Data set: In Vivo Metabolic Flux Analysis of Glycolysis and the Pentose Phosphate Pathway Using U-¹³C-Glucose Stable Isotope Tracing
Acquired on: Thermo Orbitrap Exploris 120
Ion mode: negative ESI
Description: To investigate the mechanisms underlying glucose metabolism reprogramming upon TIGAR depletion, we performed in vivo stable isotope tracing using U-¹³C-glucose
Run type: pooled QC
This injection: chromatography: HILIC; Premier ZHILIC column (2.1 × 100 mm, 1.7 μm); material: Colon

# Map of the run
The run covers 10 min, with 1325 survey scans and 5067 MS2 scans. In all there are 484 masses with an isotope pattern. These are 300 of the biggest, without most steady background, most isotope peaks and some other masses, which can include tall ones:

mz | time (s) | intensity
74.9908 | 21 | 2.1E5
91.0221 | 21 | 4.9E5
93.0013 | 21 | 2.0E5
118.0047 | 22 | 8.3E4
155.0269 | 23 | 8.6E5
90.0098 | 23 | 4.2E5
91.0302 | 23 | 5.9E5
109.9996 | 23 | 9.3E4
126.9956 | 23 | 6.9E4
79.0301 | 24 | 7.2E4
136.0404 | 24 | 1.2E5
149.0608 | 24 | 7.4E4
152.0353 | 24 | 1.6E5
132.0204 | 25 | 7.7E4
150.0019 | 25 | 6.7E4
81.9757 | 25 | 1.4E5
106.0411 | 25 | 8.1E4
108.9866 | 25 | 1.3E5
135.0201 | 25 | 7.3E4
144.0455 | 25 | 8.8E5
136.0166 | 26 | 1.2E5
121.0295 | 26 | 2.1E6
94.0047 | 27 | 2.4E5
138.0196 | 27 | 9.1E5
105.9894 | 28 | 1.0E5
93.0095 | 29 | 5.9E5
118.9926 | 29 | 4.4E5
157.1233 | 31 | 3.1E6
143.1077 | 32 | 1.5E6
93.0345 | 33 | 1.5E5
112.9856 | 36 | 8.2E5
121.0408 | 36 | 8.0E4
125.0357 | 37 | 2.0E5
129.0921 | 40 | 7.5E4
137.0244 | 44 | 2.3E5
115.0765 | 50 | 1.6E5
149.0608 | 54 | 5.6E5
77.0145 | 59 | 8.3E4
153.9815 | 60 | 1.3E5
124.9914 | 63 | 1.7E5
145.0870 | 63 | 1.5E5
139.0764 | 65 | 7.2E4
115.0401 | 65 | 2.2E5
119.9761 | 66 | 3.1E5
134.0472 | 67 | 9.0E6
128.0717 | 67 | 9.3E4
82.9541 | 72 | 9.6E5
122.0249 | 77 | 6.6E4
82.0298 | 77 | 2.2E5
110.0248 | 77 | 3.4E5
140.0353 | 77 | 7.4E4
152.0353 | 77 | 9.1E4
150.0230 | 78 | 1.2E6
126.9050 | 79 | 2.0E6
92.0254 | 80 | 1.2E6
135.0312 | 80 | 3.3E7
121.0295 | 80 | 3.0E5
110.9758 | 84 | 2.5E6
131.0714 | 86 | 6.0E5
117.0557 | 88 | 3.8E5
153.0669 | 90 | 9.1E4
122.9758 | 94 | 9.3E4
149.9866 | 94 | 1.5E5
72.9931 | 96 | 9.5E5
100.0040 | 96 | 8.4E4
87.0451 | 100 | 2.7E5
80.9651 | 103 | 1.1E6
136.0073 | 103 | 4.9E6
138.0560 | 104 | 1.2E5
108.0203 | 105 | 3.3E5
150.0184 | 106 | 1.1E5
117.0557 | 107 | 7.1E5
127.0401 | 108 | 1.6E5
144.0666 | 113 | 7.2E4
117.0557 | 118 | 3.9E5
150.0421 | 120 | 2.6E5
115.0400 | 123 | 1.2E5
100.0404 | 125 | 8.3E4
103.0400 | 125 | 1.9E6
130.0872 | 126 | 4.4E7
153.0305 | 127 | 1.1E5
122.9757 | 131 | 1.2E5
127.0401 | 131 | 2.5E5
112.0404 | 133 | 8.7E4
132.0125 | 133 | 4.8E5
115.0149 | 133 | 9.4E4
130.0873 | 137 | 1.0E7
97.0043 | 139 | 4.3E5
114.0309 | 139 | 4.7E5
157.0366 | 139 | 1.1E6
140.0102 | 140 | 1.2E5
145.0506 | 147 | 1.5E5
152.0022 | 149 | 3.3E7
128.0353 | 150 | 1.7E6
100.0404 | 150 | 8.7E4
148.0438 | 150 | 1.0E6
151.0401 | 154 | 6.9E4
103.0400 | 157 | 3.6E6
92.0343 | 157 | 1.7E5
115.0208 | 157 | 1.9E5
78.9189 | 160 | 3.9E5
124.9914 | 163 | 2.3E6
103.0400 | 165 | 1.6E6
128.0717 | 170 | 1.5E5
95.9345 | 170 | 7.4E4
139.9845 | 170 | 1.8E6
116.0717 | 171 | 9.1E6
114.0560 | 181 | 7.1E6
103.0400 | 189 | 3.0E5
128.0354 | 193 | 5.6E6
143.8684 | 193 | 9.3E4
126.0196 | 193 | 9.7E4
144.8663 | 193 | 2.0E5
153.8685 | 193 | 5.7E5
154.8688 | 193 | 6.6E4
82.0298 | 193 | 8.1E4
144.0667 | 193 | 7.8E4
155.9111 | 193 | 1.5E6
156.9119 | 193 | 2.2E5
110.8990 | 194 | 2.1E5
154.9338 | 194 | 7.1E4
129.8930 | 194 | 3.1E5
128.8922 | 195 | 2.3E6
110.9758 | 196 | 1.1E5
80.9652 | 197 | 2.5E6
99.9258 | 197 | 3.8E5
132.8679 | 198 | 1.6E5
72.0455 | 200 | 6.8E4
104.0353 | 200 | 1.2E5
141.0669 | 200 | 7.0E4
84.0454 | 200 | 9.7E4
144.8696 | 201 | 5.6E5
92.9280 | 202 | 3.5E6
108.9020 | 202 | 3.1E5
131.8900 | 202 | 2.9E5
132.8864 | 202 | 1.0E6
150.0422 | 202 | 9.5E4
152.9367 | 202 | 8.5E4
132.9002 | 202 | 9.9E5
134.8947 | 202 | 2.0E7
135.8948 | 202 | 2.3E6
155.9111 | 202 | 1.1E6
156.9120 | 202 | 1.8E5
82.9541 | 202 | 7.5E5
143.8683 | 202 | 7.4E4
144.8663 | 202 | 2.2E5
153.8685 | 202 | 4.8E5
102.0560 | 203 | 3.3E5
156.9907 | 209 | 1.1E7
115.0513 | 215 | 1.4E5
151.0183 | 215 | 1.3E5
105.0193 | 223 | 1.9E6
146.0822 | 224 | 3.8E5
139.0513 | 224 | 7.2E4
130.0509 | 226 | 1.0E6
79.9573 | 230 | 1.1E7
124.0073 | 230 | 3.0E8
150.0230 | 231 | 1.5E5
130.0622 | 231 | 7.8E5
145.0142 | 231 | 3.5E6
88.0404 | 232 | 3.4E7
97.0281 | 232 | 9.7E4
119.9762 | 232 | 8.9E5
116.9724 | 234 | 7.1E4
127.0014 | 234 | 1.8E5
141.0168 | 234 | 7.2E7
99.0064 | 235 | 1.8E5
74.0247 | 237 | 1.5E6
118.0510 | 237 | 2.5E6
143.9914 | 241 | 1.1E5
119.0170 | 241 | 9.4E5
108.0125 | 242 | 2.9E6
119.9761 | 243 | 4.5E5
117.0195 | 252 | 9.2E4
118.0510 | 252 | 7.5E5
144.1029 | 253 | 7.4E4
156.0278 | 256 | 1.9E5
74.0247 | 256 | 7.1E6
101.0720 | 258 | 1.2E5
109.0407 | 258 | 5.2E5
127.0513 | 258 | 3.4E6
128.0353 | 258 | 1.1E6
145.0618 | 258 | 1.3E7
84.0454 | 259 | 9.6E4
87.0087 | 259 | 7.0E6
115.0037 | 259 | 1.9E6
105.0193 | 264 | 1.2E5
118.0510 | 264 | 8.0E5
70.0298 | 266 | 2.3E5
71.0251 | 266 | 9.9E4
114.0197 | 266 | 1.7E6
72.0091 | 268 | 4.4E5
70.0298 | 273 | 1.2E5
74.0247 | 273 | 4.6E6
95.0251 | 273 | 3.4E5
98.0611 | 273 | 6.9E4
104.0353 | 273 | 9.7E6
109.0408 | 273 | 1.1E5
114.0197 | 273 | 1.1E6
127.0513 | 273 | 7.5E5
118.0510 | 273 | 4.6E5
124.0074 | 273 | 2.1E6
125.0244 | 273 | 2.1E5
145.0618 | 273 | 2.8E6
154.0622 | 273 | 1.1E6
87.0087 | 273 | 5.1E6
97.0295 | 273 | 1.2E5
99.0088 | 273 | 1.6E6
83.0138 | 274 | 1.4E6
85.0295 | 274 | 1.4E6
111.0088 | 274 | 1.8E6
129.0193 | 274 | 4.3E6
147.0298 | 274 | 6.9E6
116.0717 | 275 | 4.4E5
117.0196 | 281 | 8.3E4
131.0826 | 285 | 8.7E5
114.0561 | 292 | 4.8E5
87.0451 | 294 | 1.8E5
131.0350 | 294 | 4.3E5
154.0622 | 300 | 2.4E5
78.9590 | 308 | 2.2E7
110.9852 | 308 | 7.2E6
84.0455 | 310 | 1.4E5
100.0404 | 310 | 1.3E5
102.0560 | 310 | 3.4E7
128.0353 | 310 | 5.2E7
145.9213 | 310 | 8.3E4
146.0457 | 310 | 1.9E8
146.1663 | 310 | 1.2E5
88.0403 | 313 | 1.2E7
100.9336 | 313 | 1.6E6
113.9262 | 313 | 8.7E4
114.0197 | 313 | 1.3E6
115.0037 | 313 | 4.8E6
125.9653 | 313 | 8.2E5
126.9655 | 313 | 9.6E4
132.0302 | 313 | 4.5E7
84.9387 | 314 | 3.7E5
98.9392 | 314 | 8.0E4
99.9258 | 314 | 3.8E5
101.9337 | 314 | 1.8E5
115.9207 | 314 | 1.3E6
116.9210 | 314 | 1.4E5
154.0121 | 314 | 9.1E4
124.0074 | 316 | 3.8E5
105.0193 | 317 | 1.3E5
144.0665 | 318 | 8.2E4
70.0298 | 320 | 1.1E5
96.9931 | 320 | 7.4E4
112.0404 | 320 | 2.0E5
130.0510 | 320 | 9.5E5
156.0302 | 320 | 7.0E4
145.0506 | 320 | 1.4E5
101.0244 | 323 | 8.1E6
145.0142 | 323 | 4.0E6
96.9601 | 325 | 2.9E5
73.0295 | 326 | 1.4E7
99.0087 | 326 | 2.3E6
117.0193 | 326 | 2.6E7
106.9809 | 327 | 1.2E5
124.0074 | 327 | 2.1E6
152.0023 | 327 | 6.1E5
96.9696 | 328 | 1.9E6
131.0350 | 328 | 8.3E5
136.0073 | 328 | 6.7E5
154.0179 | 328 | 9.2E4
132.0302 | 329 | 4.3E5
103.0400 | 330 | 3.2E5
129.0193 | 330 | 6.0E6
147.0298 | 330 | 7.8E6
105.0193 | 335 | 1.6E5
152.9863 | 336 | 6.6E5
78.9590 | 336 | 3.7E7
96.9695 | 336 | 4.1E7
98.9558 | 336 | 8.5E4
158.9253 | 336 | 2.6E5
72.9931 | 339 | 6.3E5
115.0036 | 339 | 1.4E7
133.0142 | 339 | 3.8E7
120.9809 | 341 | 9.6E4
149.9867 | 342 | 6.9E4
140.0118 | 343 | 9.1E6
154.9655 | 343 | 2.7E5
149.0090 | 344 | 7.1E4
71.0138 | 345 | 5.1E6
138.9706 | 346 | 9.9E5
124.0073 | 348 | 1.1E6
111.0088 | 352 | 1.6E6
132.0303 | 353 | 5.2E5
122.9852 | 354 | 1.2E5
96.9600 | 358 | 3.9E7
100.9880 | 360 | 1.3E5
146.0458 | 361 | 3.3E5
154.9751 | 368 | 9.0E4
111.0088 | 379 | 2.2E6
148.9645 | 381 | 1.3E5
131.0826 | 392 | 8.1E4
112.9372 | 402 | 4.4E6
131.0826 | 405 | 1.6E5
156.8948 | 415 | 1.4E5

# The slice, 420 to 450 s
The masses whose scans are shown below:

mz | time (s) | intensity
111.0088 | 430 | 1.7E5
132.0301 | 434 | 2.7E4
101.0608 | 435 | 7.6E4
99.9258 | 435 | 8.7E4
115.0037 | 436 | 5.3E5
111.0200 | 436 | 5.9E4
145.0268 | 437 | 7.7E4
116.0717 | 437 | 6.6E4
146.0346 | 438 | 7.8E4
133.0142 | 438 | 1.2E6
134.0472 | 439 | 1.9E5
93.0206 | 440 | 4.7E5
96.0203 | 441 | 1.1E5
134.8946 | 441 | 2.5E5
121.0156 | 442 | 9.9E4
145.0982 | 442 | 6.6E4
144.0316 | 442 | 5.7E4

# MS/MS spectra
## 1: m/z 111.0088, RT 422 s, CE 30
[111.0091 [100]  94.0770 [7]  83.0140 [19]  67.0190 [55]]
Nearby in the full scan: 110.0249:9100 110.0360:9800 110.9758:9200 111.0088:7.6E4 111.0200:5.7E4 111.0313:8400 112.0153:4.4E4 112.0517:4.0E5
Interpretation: C5H3O3-; most likely C5H4O3 as [M-H]-. No structure assigned.
Chance of each structure for C5H4O3 [M-H]-: 3-Furoic acid, O=C(O)c1ccoc1 (0.18); 5-oxo-2H-furan-3-carbaldehyde, O=CC1=CC(=O)OC1 (0.04); Itaconic anhydride, C=C1CC(=O)OC1=O (0.04); other (0.74)

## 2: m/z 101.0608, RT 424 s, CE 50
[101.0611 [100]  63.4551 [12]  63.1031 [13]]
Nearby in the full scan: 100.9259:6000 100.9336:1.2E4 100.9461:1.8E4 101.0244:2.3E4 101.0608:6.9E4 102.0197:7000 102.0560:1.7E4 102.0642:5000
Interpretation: Ion formula probably C5H9O2-. This scan alone may not settle the call.

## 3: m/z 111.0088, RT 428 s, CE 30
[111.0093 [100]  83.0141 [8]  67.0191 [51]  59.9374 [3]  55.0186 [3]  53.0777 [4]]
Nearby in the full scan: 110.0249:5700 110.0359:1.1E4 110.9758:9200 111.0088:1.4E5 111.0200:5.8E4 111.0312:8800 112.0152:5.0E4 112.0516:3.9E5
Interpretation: C5H3O3-; most likely C5H4O3 as [M-H]-. No structure assigned.
Chance of each structure for C5H4O3 [M-H]-: 5-hydroxyfuran-2-carbaldehyde, O=Cc1ccc(O)o1 (0.08); 5-hydroxypyran-2-one, O=c1ccc(O)co1 (0.08); 4-hydroxy-5-methylidenefuran-2-one, C=C1OC(=O)C=C1O (0.06); 3-hydroxy-2H-pyran-2-one, O=c1occcc1O (0.06); other (0.72)

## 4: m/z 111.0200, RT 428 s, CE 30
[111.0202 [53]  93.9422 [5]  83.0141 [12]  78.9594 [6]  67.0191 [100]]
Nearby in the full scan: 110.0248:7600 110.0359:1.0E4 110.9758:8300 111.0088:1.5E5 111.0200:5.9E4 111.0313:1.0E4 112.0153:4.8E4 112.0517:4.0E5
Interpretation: C4H3N2O2-; most likely C4H4N2O2 as [M-H]-. No structure assigned. The spectrum may be mixed.

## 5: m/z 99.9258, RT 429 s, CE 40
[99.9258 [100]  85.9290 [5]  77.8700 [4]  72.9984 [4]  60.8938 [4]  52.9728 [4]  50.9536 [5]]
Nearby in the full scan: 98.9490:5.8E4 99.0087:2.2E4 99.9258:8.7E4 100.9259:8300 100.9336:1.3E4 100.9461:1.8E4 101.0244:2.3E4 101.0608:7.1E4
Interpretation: Reads as inorganic or metal-containing ion.

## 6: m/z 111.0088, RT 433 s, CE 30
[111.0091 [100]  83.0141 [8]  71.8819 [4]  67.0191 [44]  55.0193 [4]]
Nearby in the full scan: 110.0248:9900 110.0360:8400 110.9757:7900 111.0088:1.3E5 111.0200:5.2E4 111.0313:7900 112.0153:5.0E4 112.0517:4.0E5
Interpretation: C5H3O3-; most likely C5H4O3 as [M-H]-. No structure assigned.
Chance of each structure for C5H4O3 [M-H]-: 5-hydroxyfuran-2-carbaldehyde, O=Cc1ccc(O)o1 (0.08); 5-hydroxypyran-2-one, O=c1ccc(O)co1 (0.08); 4-hydroxy-5-methylidenefuran-2-one, C=C1OC(=O)C=C1O (0.06); 3-hydroxy-2H-pyran-2-one, O=c1occcc1O (0.06); other (0.72)

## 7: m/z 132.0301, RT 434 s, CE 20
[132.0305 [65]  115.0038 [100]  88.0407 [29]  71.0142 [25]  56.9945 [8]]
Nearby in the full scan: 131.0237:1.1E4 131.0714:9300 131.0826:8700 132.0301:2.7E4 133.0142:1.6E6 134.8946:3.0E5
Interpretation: Composition C4H6NO4-; not identified further. Likely class: Carboxylic acids and derivatives.

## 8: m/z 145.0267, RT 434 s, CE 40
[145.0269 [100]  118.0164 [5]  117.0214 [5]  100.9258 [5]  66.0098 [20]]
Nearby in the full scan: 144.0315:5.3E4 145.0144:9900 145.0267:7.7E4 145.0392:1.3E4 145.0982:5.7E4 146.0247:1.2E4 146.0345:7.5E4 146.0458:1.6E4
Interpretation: C5HN6-; most likely C5H2N6 as [M-H]-. No structure assigned. The spectrum may be mixed.

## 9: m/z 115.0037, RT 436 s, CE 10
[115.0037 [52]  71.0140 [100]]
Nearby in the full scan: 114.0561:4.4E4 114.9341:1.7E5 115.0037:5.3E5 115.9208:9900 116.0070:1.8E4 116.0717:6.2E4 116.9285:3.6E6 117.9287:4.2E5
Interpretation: Precursor loses CO2 to 71.0140. [M-H]- of C4H4O4; best candidate, uncertain: Fumaric acid, O=C(O)C=CC(=O)O. This scan alone may not settle the call.
Chance of each structure for C4H4O4 [M-H]-: Fumaric acid, O=C(O)C=CC(=O)O (0.62); other (0.38)

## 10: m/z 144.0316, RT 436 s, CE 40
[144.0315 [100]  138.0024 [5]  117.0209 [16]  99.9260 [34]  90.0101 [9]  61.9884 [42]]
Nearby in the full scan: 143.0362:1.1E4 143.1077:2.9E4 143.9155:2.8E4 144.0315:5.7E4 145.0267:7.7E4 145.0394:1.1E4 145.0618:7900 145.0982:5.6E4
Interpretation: Precursor loses HCN to 117.0209. Ion formula probably C6H2N5-.

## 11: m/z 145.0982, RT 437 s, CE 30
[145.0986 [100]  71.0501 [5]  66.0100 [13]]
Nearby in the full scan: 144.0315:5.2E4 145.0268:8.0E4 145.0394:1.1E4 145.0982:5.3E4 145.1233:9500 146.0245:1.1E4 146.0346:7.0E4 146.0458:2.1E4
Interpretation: Ion formula probably C6H13N2O2-. The spectrum may be mixed.

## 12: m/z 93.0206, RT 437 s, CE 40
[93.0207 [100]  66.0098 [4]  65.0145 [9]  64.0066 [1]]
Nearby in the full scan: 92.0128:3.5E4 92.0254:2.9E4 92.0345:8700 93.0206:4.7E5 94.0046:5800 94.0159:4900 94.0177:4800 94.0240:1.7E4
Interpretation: Precursor loses HCN to 66.0098. C3HN4-; most likely C3H2N4 as [M-H]-. No structure assigned.

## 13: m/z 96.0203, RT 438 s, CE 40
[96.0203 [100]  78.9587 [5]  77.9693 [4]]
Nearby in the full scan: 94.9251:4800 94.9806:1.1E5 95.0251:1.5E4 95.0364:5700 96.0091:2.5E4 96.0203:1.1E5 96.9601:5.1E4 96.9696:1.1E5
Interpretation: Composition C3H2N3O-; not identified further. This scan alone may not settle the call.

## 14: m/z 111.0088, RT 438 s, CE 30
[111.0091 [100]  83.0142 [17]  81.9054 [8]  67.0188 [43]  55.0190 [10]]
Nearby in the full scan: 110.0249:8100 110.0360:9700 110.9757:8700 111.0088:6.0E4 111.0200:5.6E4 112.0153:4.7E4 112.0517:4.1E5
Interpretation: C5H3O3-; most likely C5H4O3 as [M-H]-. No structure assigned.
Chance of each structure for C5H4O3 [M-H]-: 5-hydroxyfuran-2-carbaldehyde, O=Cc1ccc(O)o1 (0.08); 5-hydroxypyran-2-one, O=c1ccc(O)co1 (0.08); 4-hydroxy-5-methylidenefuran-2-one, C=C1OC(=O)C=C1O (0.06); 3-hydroxy-2H-pyran-2-one, O=c1occcc1O (0.06); other (0.72)

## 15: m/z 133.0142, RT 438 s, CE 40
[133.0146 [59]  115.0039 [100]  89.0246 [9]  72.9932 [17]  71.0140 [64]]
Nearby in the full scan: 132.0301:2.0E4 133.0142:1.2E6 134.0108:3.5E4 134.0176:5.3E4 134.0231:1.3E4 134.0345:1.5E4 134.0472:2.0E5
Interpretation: Composition C4H5O5-; not identified further. Likely class: Hydroxy acids and derivatives.

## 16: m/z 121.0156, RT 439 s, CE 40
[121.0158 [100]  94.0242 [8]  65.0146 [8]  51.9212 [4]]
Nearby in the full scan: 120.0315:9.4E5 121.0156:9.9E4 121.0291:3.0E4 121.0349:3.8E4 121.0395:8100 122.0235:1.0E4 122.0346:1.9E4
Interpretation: Ion formula probably C4HN4O-. This scan alone may not settle the call.

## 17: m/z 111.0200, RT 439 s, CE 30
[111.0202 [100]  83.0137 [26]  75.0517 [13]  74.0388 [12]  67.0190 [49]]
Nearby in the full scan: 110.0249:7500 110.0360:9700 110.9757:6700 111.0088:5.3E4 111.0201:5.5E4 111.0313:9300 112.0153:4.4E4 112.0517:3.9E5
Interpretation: C4H3N2O2-; most likely C4H4N2O2 as [M-H]-. No structure assigned. The spectrum may be mixed.

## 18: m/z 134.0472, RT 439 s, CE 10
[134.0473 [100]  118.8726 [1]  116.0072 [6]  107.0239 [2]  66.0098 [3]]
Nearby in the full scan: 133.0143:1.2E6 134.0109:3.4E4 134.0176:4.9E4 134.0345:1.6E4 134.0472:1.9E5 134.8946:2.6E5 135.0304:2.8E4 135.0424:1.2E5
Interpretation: Composition C5H4N5-; not identified further.

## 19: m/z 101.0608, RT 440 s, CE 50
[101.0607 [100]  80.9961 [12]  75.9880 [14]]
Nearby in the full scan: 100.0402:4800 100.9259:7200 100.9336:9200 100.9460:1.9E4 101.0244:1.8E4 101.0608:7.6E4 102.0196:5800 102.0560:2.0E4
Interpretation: Composition C5H9O2-; not identified further. This scan alone may not settle the call.

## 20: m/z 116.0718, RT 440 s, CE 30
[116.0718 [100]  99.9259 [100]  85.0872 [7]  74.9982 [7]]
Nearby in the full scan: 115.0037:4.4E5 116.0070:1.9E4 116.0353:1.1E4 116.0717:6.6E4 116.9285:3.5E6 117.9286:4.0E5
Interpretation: Ion formula probably C5H10NO2-.

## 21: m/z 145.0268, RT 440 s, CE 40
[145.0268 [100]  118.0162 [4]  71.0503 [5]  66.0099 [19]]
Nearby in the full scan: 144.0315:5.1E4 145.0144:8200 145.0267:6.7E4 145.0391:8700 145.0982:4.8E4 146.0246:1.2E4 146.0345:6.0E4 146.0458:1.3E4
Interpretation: C5HN6-; most likely C5H2N6 as [M-H]-. No structure assigned. The spectrum may be mixed.

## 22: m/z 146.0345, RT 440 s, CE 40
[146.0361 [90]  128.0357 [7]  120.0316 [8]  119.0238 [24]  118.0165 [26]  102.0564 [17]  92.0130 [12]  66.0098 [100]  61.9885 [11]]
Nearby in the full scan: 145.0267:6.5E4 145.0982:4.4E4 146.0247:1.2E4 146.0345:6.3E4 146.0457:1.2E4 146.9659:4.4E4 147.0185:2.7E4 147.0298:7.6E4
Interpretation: Precursor loses HCN to 119.0238. Ion formula probably C7H4N3O-.

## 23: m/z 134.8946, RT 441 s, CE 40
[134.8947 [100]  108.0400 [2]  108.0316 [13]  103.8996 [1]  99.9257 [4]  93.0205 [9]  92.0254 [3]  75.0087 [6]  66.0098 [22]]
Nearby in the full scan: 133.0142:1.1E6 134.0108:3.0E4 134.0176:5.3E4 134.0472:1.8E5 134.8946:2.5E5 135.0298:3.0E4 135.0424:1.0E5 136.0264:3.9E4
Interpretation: Formula: undetermined. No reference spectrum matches.

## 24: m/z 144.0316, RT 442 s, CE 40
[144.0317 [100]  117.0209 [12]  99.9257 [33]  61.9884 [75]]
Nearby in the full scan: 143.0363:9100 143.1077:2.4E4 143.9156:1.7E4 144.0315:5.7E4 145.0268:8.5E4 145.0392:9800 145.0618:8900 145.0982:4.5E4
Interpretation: Precursor loses HCN to 117.0209. Ion formula probably C6H2N5-.

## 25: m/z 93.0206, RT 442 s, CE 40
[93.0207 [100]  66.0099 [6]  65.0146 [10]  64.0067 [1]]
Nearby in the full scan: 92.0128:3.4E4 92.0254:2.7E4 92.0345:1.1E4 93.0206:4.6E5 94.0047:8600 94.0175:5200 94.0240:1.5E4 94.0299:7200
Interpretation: Precursor loses HCN to 66.0099. C3HN4-; most likely C3H2N4 as [M-H]-. No structure assigned.

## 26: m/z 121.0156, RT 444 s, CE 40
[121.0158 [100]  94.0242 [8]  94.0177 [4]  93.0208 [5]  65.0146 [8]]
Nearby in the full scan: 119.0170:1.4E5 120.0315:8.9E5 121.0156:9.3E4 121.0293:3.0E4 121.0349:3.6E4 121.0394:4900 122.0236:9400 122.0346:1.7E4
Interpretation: Precursor loses CO to 93.0208. Ion formula probably C4HN4O-.

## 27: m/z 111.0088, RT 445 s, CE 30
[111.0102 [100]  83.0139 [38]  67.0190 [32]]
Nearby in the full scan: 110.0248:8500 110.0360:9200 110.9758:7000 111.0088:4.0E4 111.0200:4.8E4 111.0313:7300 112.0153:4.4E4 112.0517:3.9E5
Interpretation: Precursor loses CO to 83.0139, CO2 to 67.0190. C5H3O3-; most likely C5H4O3 as [M-H]-. No structure assigned. This scan alone may not settle the call. The spectrum may be mixed.
Chance of each structure for C5H4O3 [M-H]-: 5-hydroxyfuran-2-carbaldehyde, O=Cc1ccc(O)o1 (0.09); 5-hydroxypyran-2-one, O=c1ccc(O)co1 (0.07); 4-hydroxy-5-methylidenefuran-2-one, C=C1OC(=O)C=C1O (0.06); 3-hydroxy-2H-pyran-2-one, O=c1occcc1O (0.05); other (0.73)

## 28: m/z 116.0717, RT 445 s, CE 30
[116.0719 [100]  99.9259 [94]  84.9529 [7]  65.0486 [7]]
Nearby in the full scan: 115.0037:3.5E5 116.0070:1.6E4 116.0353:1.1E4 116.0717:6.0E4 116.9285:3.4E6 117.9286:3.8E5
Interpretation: Ion formula probably C5H10NO2-.

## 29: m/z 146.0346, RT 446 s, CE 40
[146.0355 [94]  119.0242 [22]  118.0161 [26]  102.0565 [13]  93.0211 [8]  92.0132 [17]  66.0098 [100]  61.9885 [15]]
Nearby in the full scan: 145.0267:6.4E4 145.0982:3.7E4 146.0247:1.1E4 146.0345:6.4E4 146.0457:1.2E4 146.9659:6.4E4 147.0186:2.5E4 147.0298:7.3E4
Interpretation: Precursor loses HCN to 119.0242. Ion formula probably C7H4N3O-.

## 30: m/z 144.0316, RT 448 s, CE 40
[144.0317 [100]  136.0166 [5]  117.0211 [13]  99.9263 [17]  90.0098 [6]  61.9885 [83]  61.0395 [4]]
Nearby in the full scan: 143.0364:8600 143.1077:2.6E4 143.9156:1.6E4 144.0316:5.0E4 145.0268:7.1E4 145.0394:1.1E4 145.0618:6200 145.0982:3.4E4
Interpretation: Precursor loses HCN to 117.0211. Ion formula probably C6H2N5-.

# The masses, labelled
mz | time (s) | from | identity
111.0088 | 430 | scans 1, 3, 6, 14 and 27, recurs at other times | probably C5H4O3 [M-H]- (perhaps background, or a peak's tail)
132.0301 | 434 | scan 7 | C4H6NO4-
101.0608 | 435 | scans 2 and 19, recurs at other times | tentatively C5H9O2- (perhaps background, or a peak's tail)
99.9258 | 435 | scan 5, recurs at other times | probably an inorganic or metal-containing ion (perhaps background, or a peak's tail)
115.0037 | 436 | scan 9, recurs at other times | tentatively Fumaric acid, C4H4O4 [M-H]- (perhaps background, or a peak's tail)
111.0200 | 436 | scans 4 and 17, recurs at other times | probably C4H4N2O2 [M-H]- (the spectrum may be mixed) (perhaps background, or a peak's tail)
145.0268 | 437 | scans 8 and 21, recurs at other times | probably C5H2N6 [M-H]- (the spectrum may be mixed) (perhaps background, or a peak's tail)
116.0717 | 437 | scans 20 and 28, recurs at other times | tentatively C5H10NO2- (perhaps background, or a peak's tail)
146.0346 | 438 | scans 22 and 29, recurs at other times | tentatively C7H4N3O- (perhaps background, or a peak's tail)
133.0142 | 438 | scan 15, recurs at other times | C4H5O5- (perhaps background, or a peak's tail)
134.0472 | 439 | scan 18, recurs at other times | probably C5H4N5- (perhaps background, or a peak's tail)
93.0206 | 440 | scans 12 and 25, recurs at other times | probably C3H2N4 [M-H]- (perhaps background, or a peak's tail)
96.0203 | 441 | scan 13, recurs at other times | probably C3H2N3O- (perhaps background, or a peak's tail)
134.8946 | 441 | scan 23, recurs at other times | unassigned (perhaps background, or a peak's tail)
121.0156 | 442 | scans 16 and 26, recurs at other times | tentatively C4HN4O- (perhaps background, or a peak's tail)
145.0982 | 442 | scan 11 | tentatively C6H13N2O2- (the spectrum may be mixed)
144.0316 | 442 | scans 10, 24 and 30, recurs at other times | tentatively C6H2N5- (perhaps background, or a peak's tail)